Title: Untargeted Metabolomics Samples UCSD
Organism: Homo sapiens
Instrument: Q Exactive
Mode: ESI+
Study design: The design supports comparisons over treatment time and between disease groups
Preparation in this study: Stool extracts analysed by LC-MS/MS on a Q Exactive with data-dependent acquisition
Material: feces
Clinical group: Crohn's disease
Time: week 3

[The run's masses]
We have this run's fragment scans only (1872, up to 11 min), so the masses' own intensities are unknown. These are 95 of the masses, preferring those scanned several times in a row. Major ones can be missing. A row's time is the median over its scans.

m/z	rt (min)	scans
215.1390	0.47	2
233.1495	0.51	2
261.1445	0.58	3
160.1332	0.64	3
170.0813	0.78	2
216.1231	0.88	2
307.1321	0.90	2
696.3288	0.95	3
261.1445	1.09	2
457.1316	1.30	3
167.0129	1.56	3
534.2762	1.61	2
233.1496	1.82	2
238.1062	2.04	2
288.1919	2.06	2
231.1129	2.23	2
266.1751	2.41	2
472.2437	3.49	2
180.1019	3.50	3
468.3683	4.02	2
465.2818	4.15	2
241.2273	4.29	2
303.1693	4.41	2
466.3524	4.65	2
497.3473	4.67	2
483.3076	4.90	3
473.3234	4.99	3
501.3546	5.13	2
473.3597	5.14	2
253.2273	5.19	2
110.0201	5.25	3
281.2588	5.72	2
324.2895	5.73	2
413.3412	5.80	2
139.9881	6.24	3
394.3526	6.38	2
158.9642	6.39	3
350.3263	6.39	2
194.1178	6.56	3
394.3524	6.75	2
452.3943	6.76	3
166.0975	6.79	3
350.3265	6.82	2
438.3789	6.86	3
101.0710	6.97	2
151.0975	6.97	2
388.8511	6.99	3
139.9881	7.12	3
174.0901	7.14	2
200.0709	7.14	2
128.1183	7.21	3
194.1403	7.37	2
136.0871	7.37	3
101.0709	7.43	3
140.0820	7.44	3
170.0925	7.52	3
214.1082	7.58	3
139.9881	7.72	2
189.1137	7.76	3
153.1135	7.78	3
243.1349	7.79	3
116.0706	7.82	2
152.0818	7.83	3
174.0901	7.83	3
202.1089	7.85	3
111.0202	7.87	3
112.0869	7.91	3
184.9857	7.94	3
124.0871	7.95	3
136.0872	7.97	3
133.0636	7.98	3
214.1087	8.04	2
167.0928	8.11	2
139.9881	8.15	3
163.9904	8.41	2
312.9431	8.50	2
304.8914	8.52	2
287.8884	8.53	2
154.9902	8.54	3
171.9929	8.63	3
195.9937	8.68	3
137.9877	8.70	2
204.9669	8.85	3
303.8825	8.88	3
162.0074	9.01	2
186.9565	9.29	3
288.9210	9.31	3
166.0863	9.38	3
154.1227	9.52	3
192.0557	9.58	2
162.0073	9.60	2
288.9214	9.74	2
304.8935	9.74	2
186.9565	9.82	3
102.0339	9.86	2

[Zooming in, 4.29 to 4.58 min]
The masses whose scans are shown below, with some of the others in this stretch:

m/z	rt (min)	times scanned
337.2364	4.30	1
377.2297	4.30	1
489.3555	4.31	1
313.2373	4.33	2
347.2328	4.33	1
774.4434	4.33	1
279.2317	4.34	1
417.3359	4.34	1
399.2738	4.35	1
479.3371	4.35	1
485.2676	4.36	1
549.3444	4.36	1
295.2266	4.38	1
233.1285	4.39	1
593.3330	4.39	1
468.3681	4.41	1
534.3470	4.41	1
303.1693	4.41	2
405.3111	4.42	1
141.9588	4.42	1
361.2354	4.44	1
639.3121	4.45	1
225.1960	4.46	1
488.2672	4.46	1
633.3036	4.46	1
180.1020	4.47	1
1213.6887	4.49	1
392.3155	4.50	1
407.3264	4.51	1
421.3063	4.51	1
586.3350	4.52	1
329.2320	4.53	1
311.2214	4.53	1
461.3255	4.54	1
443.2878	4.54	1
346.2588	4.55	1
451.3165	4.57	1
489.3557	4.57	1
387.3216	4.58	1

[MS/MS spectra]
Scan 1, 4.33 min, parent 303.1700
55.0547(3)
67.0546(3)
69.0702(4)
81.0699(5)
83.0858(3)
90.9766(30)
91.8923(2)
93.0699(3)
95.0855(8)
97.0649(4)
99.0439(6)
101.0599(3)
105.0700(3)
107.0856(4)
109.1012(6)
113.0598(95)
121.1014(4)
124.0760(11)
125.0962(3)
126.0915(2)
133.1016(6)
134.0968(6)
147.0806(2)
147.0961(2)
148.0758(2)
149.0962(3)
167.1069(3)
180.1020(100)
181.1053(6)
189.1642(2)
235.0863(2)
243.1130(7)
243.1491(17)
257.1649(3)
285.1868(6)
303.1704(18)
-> Best ion formula, uncertain: C17H23N2O3+. A better scan would help confirm this. (p = 0.65).
Peak formulas, by exact mass:
303.1704 C17H23N2O3+ (precursor)
243.1491 C15H19N2O+ (C2H4O2 lost)
243.1130 C14H15N2O2+ (C3H8O lost)
180.1020 C10H14NO2+
134.0968 C9H12N+
133.1016 C10H13+
124.0760 C7H10NO+
121.1014 C9H13+
113.0598 C6H9O2+
109.1012 C8H13+
99.0439 C5H7O2+
97.0649 C6H9O+
95.0855 C7H11+
81.0699 C6H9+

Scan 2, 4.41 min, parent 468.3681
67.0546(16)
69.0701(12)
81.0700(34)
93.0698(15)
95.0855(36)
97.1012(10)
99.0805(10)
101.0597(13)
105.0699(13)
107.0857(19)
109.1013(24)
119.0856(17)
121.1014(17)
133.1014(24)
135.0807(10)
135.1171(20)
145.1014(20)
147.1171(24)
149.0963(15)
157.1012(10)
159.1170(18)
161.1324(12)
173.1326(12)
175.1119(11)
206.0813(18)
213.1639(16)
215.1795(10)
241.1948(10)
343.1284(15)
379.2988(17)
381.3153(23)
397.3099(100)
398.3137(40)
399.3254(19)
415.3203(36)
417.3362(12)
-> [M+NH4]+ of C27H46O5: trihydroxycholestanoic acid, CC(CCCC(C)C1CCC2C3C(O)CC4CC(O)CCC4(C)C3CC(O)C12C)C(=O)O, or an isomer much like it. (p = 0.93). Class: Steroids and steroid derivatives.
Peak formulas, by exact mass:
415.3203 C27H43O3+ (2 H2O + NH3 lost)
397.3099 C27H41O2+
379.2988 C27H39O+
241.1948 C18H25+
215.1795 C16H23+
213.1639 C16H21+
206.0813 C11H12NO3+
175.1119 C12H15O+
173.1326 C13H17+
161.1324 C12H17+
159.1170 C12H15+
157.1012 C12H13+
149.0963 C10H13O+
147.1171 C11H15+
145.1014 C11H13+
135.1171 C10H15+
135.0807 C9H11O+
133.1014 C10H13+
121.1014 C9H13+
119.0856 C9H11+
109.1013 C8H13+
107.0857 C8H11+
105.0699 C8H9+
101.0597 C5H9O2+
99.0805 C6H11O+
97.1012 C7H13+
95.0855 C7H11+
93.0698 C7H9+
81.0700 C6H9+
69.0701 C5H9+
67.0546 C5H7+
Structure candidates for C27H46O5 [M+NH4]+, most likely first:
trihydroxycholestanoic acid, CC(CCCC(C)C1CCC2C3C(O)CC4CC(O)CCC4(C)C3CC(O)C12C)C(=O)O 37%
CC(CCCC(C)C1CC(O)C2C3C(O)CC4CC(O)CCC4(C)C3CCC12C)C(=O)O 3%
none of these 60%

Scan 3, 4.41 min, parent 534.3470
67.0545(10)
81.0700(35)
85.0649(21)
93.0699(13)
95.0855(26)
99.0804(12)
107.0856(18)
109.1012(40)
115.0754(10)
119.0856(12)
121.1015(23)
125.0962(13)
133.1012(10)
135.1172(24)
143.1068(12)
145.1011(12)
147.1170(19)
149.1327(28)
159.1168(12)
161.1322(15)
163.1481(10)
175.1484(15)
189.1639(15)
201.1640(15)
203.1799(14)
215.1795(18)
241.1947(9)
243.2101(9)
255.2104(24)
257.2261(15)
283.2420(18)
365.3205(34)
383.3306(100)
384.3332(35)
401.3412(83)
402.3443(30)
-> Ion C27H52NO7S+, likely [M+NH4]+ of C27H48O7S; structure open. (p = 0.85). Class: Steroids and steroid derivatives.
Peak formulas, by exact mass:
283.2420 C21H31+
257.2261 C19H29+
255.2104 C19H27+
243.2101 C18H27+
241.1947 C18H25+
215.1795 C16H23+
203.1799 C15H23+
201.1640 C15H21+
189.1639 C14H21+
175.1484 C13H19+
163.1481 C12H19+
161.1322 C12H17+
159.1168 C12H15+
149.1327 C11H17+
147.1170 C11H15+
145.1011 C11H13+
143.1068 C8H15O2+
135.1172 C10H15+
133.1012 C10H13+
125.0962 C8H13O+
121.1015 C9H13+
119.0856 C9H11+
115.0754 C6H11O2+
109.1012 C8H13+
107.0856 C8H11+
99.0804 C6H11O+
95.0855 C7H11+
93.0699 C7H9+
85.0649 C5H9O+
81.0700 C6H9+
67.0545 C5H7+

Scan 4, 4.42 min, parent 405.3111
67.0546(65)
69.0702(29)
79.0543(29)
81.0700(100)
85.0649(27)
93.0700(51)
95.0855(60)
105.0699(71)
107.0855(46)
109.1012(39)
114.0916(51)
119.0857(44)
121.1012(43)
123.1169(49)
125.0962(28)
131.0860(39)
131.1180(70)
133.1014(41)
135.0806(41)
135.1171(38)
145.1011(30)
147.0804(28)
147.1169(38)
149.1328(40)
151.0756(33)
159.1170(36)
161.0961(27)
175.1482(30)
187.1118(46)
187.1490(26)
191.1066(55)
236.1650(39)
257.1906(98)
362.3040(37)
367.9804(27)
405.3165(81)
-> Formula candidates: C24H41N2O3+ 0.87. If right, neutral C24H40N2O3, [M+H]+. Under C24H41N2O3+: assigned ions: 257.1906 C18H25O+, 236.1650 C14H22NO2+, 191.1066 C12H15O2+, 187.1490 C14H19+, 187.1118 C13H15O+, 175.1482 C13H19+, 161.0961 C11H13O+, 159.1170 C12H15+, 151.0756 C9H11O2+, 149.1328 C11H17+, 147.1169 C11H15+, 147.0804 C10H11O+, 145.1011 C11H13+, 135.1171 C10H15+, 135.0806 C9H11O+, 133.1014 C10H13+, 131.1180 C6H15N2O+, 131.0860 C10H11+, 125.0962 C8H13O+, 123.1169 C9H15+, 121.1012 C9H13+, 119.0857 C9H11+, 114.0916 C6H12NO+, 109.1012 C8H13+, 107.0855 C8H11+, 105.0699 C8H9+, 95.0855 C7H11+, 93.0700 C7H9+, 85.0649 C5H9O+, 81.0700 C6H9+, 79.0543 C6H7+, 69.0702 C5H9+, 67.0546 C5H7+. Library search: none. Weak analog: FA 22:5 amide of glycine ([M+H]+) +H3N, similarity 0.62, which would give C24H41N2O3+.

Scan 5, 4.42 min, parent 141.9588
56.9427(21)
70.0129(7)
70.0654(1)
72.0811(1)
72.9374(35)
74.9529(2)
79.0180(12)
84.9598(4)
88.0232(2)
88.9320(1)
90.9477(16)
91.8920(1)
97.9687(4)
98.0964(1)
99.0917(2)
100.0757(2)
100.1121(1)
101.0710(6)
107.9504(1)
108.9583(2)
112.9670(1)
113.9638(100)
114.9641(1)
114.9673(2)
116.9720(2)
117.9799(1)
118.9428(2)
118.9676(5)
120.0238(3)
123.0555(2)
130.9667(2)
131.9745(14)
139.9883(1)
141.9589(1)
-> Reads as inorganic or metal-containing ion. (p = 0.80)

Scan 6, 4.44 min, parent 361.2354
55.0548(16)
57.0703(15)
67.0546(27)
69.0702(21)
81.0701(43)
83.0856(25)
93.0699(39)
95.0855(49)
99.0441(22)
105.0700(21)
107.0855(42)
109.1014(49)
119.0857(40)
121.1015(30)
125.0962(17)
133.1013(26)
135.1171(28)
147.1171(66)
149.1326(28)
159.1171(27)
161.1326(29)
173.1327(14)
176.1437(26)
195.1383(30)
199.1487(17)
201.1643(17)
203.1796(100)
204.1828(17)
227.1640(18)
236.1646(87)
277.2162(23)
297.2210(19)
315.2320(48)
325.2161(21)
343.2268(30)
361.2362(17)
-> Composition C22H33O4+; not identified further. (p = 0.99).
Peak formulas, by exact mass:
361.2362 C22H33O4+ (precursor)
343.2268 C22H31O3+ (H2O lost)
325.2161 C22H29O2+ (2 H2O lost)
315.2320 C21H31O2+ (CH2O2 lost)
297.2210 C21H29O+ (CH2O2 + H2O lost)
277.2162 C18H29O2+ (C4H4O2 lost)
227.1640 C13H23O3+
203.1796 C15H23+
201.1643 C15H21+
199.1487 C15H19+
195.1383 C12H19O2+
173.1327 C13H17+
161.1326 C12H17+
159.1171 C12H15+
149.1326 C11H17+
147.1171 C11H15+
135.1171 C10H15+
133.1013 C10H13+
125.0962 C8H13O+
121.1015 C9H13+
119.0857 C9H11+
109.1014 C8H13+
107.0855 C8H11+
105.0700 C8H9+
99.0441 C5H7O2+
95.0855 C7H11+
93.0699 C7H9+
83.0856 C6H11+
81.0701 C6H9+
69.0702 C5H9+
67.0546 C5H7+
57.0703 C4H9+
55.0548 C4H7+

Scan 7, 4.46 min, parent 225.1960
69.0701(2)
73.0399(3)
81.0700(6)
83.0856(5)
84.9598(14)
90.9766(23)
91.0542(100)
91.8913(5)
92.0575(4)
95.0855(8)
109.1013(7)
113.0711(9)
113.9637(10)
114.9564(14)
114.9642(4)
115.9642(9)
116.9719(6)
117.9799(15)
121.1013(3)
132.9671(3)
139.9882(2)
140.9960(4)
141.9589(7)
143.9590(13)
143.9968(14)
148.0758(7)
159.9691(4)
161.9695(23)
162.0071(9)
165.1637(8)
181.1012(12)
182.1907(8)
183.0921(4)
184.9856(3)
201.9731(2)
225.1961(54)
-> Best ion formula, uncertain: C13H25N2O+. This spectrum alone may not be enough to confirm it.

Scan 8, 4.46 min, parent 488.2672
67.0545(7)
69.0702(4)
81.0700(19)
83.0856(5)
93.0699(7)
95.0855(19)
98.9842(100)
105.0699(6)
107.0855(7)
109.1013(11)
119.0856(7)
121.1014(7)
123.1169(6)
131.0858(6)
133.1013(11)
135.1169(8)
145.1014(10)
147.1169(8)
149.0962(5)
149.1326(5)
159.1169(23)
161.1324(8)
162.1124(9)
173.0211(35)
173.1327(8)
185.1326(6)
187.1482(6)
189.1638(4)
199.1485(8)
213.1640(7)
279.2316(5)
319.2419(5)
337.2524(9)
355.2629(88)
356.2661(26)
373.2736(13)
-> Fragments with one fitting formula: 173.1327 C13H17+, 162.1124 C7H16NO3+, 161.1324 C12H17+, 159.1169 C12H15+, 149.1326 C11H17+, 147.1169 C11H15+, 145.1014 C11H13+, 135.1169 C10H15+, 133.1013 C10H13+, 131.0858 C10H11+, 123.1169 C9H15+, 121.1014 C9H13+, 119.0856 C9H11+, 109.1013 C8H13+, 107.0855 C8H11+, 105.0699 C8H9+, 95.0855 C7H11+, 93.0699 C7H9+, 81.0700 C6H9+, 67.0545 C5H7+. Formula: undetermined. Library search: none.

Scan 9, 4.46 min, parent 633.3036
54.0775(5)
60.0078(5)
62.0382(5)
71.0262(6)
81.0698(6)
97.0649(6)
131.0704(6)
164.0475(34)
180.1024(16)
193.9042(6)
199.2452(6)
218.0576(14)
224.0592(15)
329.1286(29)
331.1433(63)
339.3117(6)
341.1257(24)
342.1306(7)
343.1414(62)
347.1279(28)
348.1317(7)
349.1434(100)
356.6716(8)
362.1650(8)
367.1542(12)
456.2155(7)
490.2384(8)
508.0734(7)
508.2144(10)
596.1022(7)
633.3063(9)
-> Fragments with one fitting formula: 131.0704 C6H11O3+, 97.0649 C6H9O+, 81.0698 C6H9+. Formula: undetermined. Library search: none.

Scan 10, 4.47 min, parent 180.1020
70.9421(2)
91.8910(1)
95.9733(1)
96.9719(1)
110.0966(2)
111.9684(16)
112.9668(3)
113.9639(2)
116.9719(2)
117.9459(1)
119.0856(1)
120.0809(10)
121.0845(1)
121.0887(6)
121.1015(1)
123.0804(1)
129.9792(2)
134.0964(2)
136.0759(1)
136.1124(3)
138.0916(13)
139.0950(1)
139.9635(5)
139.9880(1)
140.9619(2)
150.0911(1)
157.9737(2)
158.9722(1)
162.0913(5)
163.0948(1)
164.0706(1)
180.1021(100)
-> Best ion formula, uncertain: C10H14NO2+. (p = 0.56).
Peak formulas, by exact mass:
180.1021 C10H14NO2+ (precursor)
162.0913 C10H12NO+ (H2O lost)
138.0916 C8H12NO+ (C2H2O lost)
136.1124 C9H14N+ (CO2 lost)
136.0759 C8H10NO+ (C2H4O lost)
134.0964 C9H12N+ (CH2O2 lost)
123.0804 C8H11O+ (C2H3NO lost)
121.1015 C9H13+ (CHNO2 lost)
121.0887 C8H11N+•
120.0809 C8H10N+ (C2H4O2 lost)
119.0856 C9H11+ (CH3NO2 lost)
110.0966 C7H12N+ (C3H2O2 lost)

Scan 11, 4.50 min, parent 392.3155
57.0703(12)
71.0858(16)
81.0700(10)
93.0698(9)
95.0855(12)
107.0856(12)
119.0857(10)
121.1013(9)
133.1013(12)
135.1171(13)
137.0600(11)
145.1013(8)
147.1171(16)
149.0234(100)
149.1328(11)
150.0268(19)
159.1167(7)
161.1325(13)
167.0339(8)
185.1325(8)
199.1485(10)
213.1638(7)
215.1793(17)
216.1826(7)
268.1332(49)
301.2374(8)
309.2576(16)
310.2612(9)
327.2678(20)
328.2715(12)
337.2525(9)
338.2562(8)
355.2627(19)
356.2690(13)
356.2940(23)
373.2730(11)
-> Ion C24H42NO3+, likely [M+H]+ of C24H41NO3; structure open. (p = 0.72). Class: Steroids and steroid derivatives.
Peak formulas, by exact mass:
356.2940 C24H38NO+ (2 H2O lost)
327.2678 C23H35O+
309.2576 C23H33+
215.1793 C16H23+
213.1638 C16H21+
199.1485 C15H19+
185.1325 C14H17+
161.1325 C12H17+
159.1167 C12H15+
149.1328 C11H17+
149.0234 C8H5O3+
147.1171 C11H15+
145.1013 C11H13+
137.0600 C8H9O2+
135.1171 C10H15+
133.1013 C10H13+
121.1013 C9H13+
119.0857 C9H11+
107.0856 C8H11+
95.0855 C7H11+
93.0698 C7H9+
81.0700 C6H9+
71.0858 C5H11+
57.0703 C4H9+
Structure candidates for C24H41NO3 [M+H]+, most likely first:
CC(CCC(N)=O)C1CCC2C3CCC4CC(O)CCC4(C)C3CC(O)C12C 27%
CC(CCC(N)=O)C1CCC2C3C(O)CC4CC(O)CCC4(C)C3CCC12C 7%
none of these 66%

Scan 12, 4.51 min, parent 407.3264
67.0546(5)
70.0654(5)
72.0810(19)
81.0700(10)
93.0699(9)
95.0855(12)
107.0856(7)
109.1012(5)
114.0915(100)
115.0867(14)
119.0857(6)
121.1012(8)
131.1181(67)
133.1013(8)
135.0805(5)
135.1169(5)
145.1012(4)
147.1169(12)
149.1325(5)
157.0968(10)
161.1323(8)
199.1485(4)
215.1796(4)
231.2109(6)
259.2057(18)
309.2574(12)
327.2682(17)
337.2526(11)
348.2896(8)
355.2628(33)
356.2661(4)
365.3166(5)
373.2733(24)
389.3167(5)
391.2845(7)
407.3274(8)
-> Composition C24H43N2O3+; not identified further. A better scan would help confirm this. (p = 0.90).
Peak formulas, by exact mass:
407.3274 C24H43N2O3+ (precursor)
389.3167 C24H41N2O2+ (H2O lost)
365.3166 C22H41N2O2+ (C2H2O lost)
348.2896 C22H38NO2+ (C2H5NO lost)
327.2682 C23H35O+
309.2574 C23H33+
259.2057 C18H27O+
231.2109 C17H27+
215.1796 C16H23+
199.1485 C15H19+
161.1323 C12H17+
157.0968 C7H13N2O2+
149.1325 C11H17+
147.1169 C11H15+
145.1012 C11H13+
135.1169 C10H15+
135.0805 C9H11O+
133.1013 C10H13+
131.1181 C6H15N2O+
121.1012 C9H13+
119.0857 C9H11+
115.0867 C5H11N2O+
114.0915 C6H12NO+
109.1012 C8H13+
107.0856 C8H11+
95.0855 C7H11+
93.0699 C7H9+
81.0700 C6H9+
72.0810 C4H10N+
70.0654 C4H8N+
67.0546 C5H7+

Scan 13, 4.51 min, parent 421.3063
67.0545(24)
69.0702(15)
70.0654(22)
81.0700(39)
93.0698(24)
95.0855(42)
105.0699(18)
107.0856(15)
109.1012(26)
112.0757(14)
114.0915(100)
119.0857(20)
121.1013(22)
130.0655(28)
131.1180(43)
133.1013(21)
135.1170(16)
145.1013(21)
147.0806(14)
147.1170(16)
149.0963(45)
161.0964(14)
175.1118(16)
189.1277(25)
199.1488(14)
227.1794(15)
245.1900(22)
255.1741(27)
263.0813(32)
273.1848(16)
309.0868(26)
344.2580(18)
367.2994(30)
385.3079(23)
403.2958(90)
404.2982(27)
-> Ion C24H41N2O4+, likely [M+H]+ of C24H40N2O4; structure open. (p = 0.78).
Peak formulas, by exact mass:
403.2958 C24H39N2O3+ (H2O lost)
344.2580 C22H34NO2+ (C2H7NO2 lost)
273.1848 C18H25O2+
245.1900 C17H25O+
227.1794 C17H23+
199.1488 C15H19+
189.1277 C13H17O+
175.1118 C12H15O+
161.0964 C11H13O+
149.0963 C10H13O+
147.1170 C11H15+
147.0806 C10H11O+
145.1013 C11H13+
135.1170 C10H15+
133.1013 C10H13+
131.1180 C6H15N2O+
130.0655 C9H8N+
121.1013 C9H13+
119.0857 C9H11+
114.0915 C6H12NO+
112.0757 C6H10NO+
109.1012 C8H13+
107.0856 C8H11+
105.0699 C8H9+
95.0855 C7H11+
93.0698 C7H9+
81.0700 C6H9+
70.0654 C4H8N+
69.0702 C5H9+
67.0545 C5H7+

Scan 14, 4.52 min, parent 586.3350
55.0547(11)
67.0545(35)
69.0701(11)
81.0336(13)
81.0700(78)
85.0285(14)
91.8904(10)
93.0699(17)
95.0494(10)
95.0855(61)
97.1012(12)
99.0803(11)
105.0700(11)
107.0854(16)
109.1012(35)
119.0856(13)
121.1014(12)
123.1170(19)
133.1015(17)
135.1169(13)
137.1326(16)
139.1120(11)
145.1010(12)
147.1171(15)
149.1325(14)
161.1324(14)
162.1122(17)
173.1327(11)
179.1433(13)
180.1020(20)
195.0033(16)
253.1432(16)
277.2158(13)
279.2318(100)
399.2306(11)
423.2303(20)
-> Fragments with one fitting formula: 173.1327 C13H17+, 162.1122 C7H16NO3+, 161.1324 C12H17+, 149.1325 C11H17+, 147.1171 C11H15+, 145.1010 C11H13+, 139.1120 C9H15O+, 137.1326 C10H17+, 135.1169 C10H15+, 133.1015 C10H13+, 123.1170 C9H15+, 121.1014 C9H13+, 119.0856 C9H11+, 109.1012 C8H13+, 107.0854 C8H11+, 105.0700 C8H9+, 99.0803 C6H11O+, 97.1012 C7H13+, 95.0855 C7H11+, 95.0494 C6H7O+, 93.0699 C7H9+, 85.0285 C4H5O2+, 81.0700 C6H9+, 81.0336 C5H5O+, 69.0701 C5H9+, 67.0545 C5H7+, 55.0547 C4H7+. Formula candidates: C26H53NO11P+ 0.43; C31H49NNaO8+ 0.14. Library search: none.

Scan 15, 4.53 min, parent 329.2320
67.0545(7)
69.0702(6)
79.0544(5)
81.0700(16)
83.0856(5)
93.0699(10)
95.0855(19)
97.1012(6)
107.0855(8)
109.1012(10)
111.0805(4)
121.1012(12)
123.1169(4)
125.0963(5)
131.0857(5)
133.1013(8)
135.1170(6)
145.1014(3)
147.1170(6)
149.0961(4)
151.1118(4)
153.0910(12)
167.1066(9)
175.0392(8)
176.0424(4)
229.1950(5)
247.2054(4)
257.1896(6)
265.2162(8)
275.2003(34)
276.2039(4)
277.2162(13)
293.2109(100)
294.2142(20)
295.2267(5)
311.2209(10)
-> Composition C18H33O5+; not identified further. (p = 1.00). Class: Fatty Acyls.
Peak formulas, by exact mass:
311.2209 C18H31O4+ (H2O lost)
293.2109 C18H29O3+ (2 H2O lost)
275.2003 C18H27O2+ (3 H2O lost)
265.2162 C17H29O2+ (CH2O2 + H2O lost)
257.1896 C18H25O+
229.1950 C17H25+
167.1066 C10H15O2+
153.0910 C9H13O2+
147.1170 C11H15+
135.1170 C10H15+
133.1013 C10H13+
131.0857 C10H11+
125.0963 C8H13O+
123.1169 C9H15+
121.1012 C9H13+
109.1012 C8H13+
107.0855 C8H11+
97.1012 C7H13+
95.0855 C7H11+
93.0699 C7H9+
83.0856 C6H11+
81.0700 C6H9+
79.0544 C6H7+
69.0702 C5H9+
67.0545 C5H7+

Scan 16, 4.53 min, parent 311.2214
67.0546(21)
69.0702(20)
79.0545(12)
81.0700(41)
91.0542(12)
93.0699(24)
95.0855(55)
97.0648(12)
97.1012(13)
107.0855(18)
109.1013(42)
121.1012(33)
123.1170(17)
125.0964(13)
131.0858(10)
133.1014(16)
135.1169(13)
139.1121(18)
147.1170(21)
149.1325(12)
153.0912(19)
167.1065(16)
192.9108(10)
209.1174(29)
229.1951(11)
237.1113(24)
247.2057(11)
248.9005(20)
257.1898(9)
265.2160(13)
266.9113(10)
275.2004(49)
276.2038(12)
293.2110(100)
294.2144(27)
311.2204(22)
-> Composition C18H31O4+; not identified further. (p = 1.00).
Peak formulas, by exact mass:
311.2204 C18H31O4+ (precursor)
293.2110 C18H29O3+ (H2O lost)
275.2004 C18H27O2+ (2 H2O lost)
265.2160 C17H29O2+ (CH2O2 lost)
257.1898 C18H25O+ (3 H2O lost)
247.2057 C17H27O+ (CH2O2 + H2O lost)
229.1951 C17H25+
209.1174 C12H17O3+
167.1065 C10H15O2+
153.0912 C9H13O2+
149.1325 C11H17+
147.1170 C11H15+
139.1121 C9H15O+
135.1169 C10H15+
133.1014 C10H13+
131.0858 C10H11+
125.0964 C8H13O+
123.1170 C9H15+
121.1012 C9H13+
109.1013 C8H13+
107.0855 C8H11+
97.1012 C7H13+
97.0648 C6H9O+
95.0855 C7H11+
93.0699 C7H9+
91.0542 C7H7+
81.0700 C6H9+
79.0545 C6H7+
69.0702 C5H9+
67.0546 C5H7+

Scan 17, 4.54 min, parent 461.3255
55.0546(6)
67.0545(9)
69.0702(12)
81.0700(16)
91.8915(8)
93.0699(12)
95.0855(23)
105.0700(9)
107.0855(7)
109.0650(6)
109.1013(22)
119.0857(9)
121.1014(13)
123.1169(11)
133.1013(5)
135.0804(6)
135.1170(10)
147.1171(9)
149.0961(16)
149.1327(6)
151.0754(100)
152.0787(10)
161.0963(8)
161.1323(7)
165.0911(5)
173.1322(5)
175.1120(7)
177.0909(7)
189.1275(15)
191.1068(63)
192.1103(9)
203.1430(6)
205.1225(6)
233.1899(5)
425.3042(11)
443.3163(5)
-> Composition C28H45O5+; not identified further. (p = 0.98). Class: Prenol lipids.
Peak formulas, by exact mass:
443.3163 C28H43O4+ (H2O lost)
425.3042 C28H41O3+ (2 H2O lost)
233.1899 C16H25O+
205.1225 C13H17O2+
203.1430 C14H19O+
191.1068 C12H15O2+
189.1275 C13H17O+
177.0909 C11H13O2+
175.1120 C12H15O+
173.1322 C13H17+
165.0911 C10H13O2+
161.1323 C12H17+
161.0963 C11H13O+
151.0754 C9H11O2+
149.1327 C11H17+
149.0961 C10H13O+
147.1171 C11H15+
135.1170 C10H15+
135.0804 C9H11O+
133.1013 C10H13+
123.1169 C9H15+
121.1014 C9H13+
119.0857 C9H11+
109.1013 C8H13+
109.0650 C7H9O+
107.0855 C8H11+
105.0700 C8H9+
95.0855 C7H11+
93.0699 C7H9+
81.0700 C6H9+
69.0702 C5H9+
67.0545 C5H7+
55.0546 C4H7+

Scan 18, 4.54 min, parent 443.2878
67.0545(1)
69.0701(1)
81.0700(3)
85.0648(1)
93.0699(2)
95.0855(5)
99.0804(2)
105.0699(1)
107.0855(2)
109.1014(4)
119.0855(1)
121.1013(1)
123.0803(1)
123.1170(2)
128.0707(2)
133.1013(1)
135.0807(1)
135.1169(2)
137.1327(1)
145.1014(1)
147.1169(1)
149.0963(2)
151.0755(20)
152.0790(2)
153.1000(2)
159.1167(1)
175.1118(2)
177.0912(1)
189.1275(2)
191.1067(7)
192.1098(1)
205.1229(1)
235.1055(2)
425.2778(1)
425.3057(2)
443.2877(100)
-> Elutes with scan 13, and the two masses fit one molecule, C24H40N2O4, as [M+H]+ there and [M+Na]+ here. That would make the ion C24H40N2NaO4+.
Peak formulas, by exact mass:
443.2877 C24H40N2NaO4+ (precursor)
425.2778 C24H38N2NaO3+ (H2O lost)
235.1055 C10H16N2NaO3+
205.1229 C13H17O2+
191.1067 C12H15O2+
189.1275 C13H17O+
177.0912 C11H13O2+
175.1118 C12H15O+
159.1167 C12H15+
153.1000 C6H14N2NaO+
151.0755 C9H11O2+
149.0963 C10H13O+
147.1169 C11H15+
145.1014 C11H13+
137.1327 C10H17+
135.1169 C10H15+
135.0807 C9H11O+
133.1013 C10H13+
128.0707 C6H10NO2+
123.1170 C9H15+
123.0803 C8H11O+
121.1013 C9H13+
119.0855 C9H11+
109.1014 C8H13+
107.0855 C8H11+
105.0699 C8H9+
99.0804 C6H11O+
95.0855 C7H11+
93.0699 C7H9+
85.0648 C5H9O+
81.0700 C6H9+
69.0701 C5H9+
67.0545 C5H7+

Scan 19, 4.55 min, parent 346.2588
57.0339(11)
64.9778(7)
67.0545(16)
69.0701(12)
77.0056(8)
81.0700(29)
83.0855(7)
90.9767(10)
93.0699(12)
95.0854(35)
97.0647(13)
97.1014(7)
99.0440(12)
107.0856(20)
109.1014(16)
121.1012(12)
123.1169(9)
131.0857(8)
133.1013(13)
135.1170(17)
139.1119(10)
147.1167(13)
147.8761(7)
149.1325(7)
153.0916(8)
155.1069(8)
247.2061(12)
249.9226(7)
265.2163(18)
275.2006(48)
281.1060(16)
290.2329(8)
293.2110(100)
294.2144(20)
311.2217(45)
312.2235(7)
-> Ion C18H36NO5+, likely [M+NH4]+ of C18H32O5; structure open. (p = 0.95). Class: Fatty Acyls.
Peak formulas, by exact mass:
311.2217 C18H31O4+ (H2O + NH3 lost)
293.2110 C18H29O3+ (2 H2O + NH3 lost)
290.2329 C15H32NO4+ (C3H4O lost)
275.2006 C18H27O2+
265.2163 C17H29O2+
247.2061 C17H27O+
155.1069 C9H15O2+
153.0916 C9H13O2+
149.1325 C11H17+
147.1167 C11H15+
139.1119 C9H15O+
135.1170 C10H15+
133.1013 C10H13+
131.0857 C10H11+
123.1169 C9H15+
121.1012 C9H13+
109.1014 C8H13+
107.0856 C8H11+
99.0440 C5H7O2+
97.1014 C7H13+
97.0647 C6H9O+
95.0854 C7H11+
93.0699 C7H9+
83.0855 C6H11+
81.0700 C6H9+
69.0701 C5H9+
67.0545 C5H7+
57.0339 C3H5O+

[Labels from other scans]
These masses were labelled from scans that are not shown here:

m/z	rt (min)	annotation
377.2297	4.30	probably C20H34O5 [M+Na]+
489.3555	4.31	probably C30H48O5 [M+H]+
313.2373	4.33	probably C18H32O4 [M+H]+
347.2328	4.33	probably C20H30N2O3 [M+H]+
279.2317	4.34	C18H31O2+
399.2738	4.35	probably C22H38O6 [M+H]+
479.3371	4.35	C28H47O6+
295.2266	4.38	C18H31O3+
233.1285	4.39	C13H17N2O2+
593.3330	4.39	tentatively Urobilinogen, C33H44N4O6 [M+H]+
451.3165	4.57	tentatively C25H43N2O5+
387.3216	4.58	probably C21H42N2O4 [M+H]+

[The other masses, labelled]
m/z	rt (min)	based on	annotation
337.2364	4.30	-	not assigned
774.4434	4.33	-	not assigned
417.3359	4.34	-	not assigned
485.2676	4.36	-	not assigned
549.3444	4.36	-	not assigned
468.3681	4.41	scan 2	trihydroxycholestanoic acid or an isomer, C27H46O5 [M+NH4]+
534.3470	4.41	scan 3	probably C27H48O7S [M+NH4]+
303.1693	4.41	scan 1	tentatively C17H23N2O3+
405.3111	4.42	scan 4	not assigned
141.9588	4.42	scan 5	probably an inorganic or metal-containing ion
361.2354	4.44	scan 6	C22H33O4+
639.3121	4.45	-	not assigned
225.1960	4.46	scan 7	tentatively C13H25N2O+
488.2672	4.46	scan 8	not assigned
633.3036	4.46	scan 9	not assigned
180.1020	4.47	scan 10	tentatively C10H14NO2+
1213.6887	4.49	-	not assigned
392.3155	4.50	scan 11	probably C24H41NO3 [M+H]+
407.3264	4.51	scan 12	probably C24H43N2O3+
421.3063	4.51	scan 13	probably C24H40N2O4 [M+H]+
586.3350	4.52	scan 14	not assigned
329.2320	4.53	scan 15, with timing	probably [M+H]+ of the molecule that gives 346.2588 (C18H32O5)
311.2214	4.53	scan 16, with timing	probably [M+H-H2O]+ of the molecule that gives 346.2588 (C18H32O5)
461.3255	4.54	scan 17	C28H45O5+
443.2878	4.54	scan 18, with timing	probably [M+Na]+ of the molecule that gives 421.3063 (C24H40N2O4)
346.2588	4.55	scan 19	probably C18H32O5 [M+NH4]+
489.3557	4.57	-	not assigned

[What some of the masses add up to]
- At 4.51 min, 2 masses probably come from one molecule, C24H40N2O4: 421.3063 [M+H]+ and 443.2878 [M+Na]+.
- At 4.55 min, 3 masses probably come from one molecule, C18H32O5: 346.2588 [M+NH4]+, 329.2320 [M+H]+ and 311.2214 [M+H-H2O]+.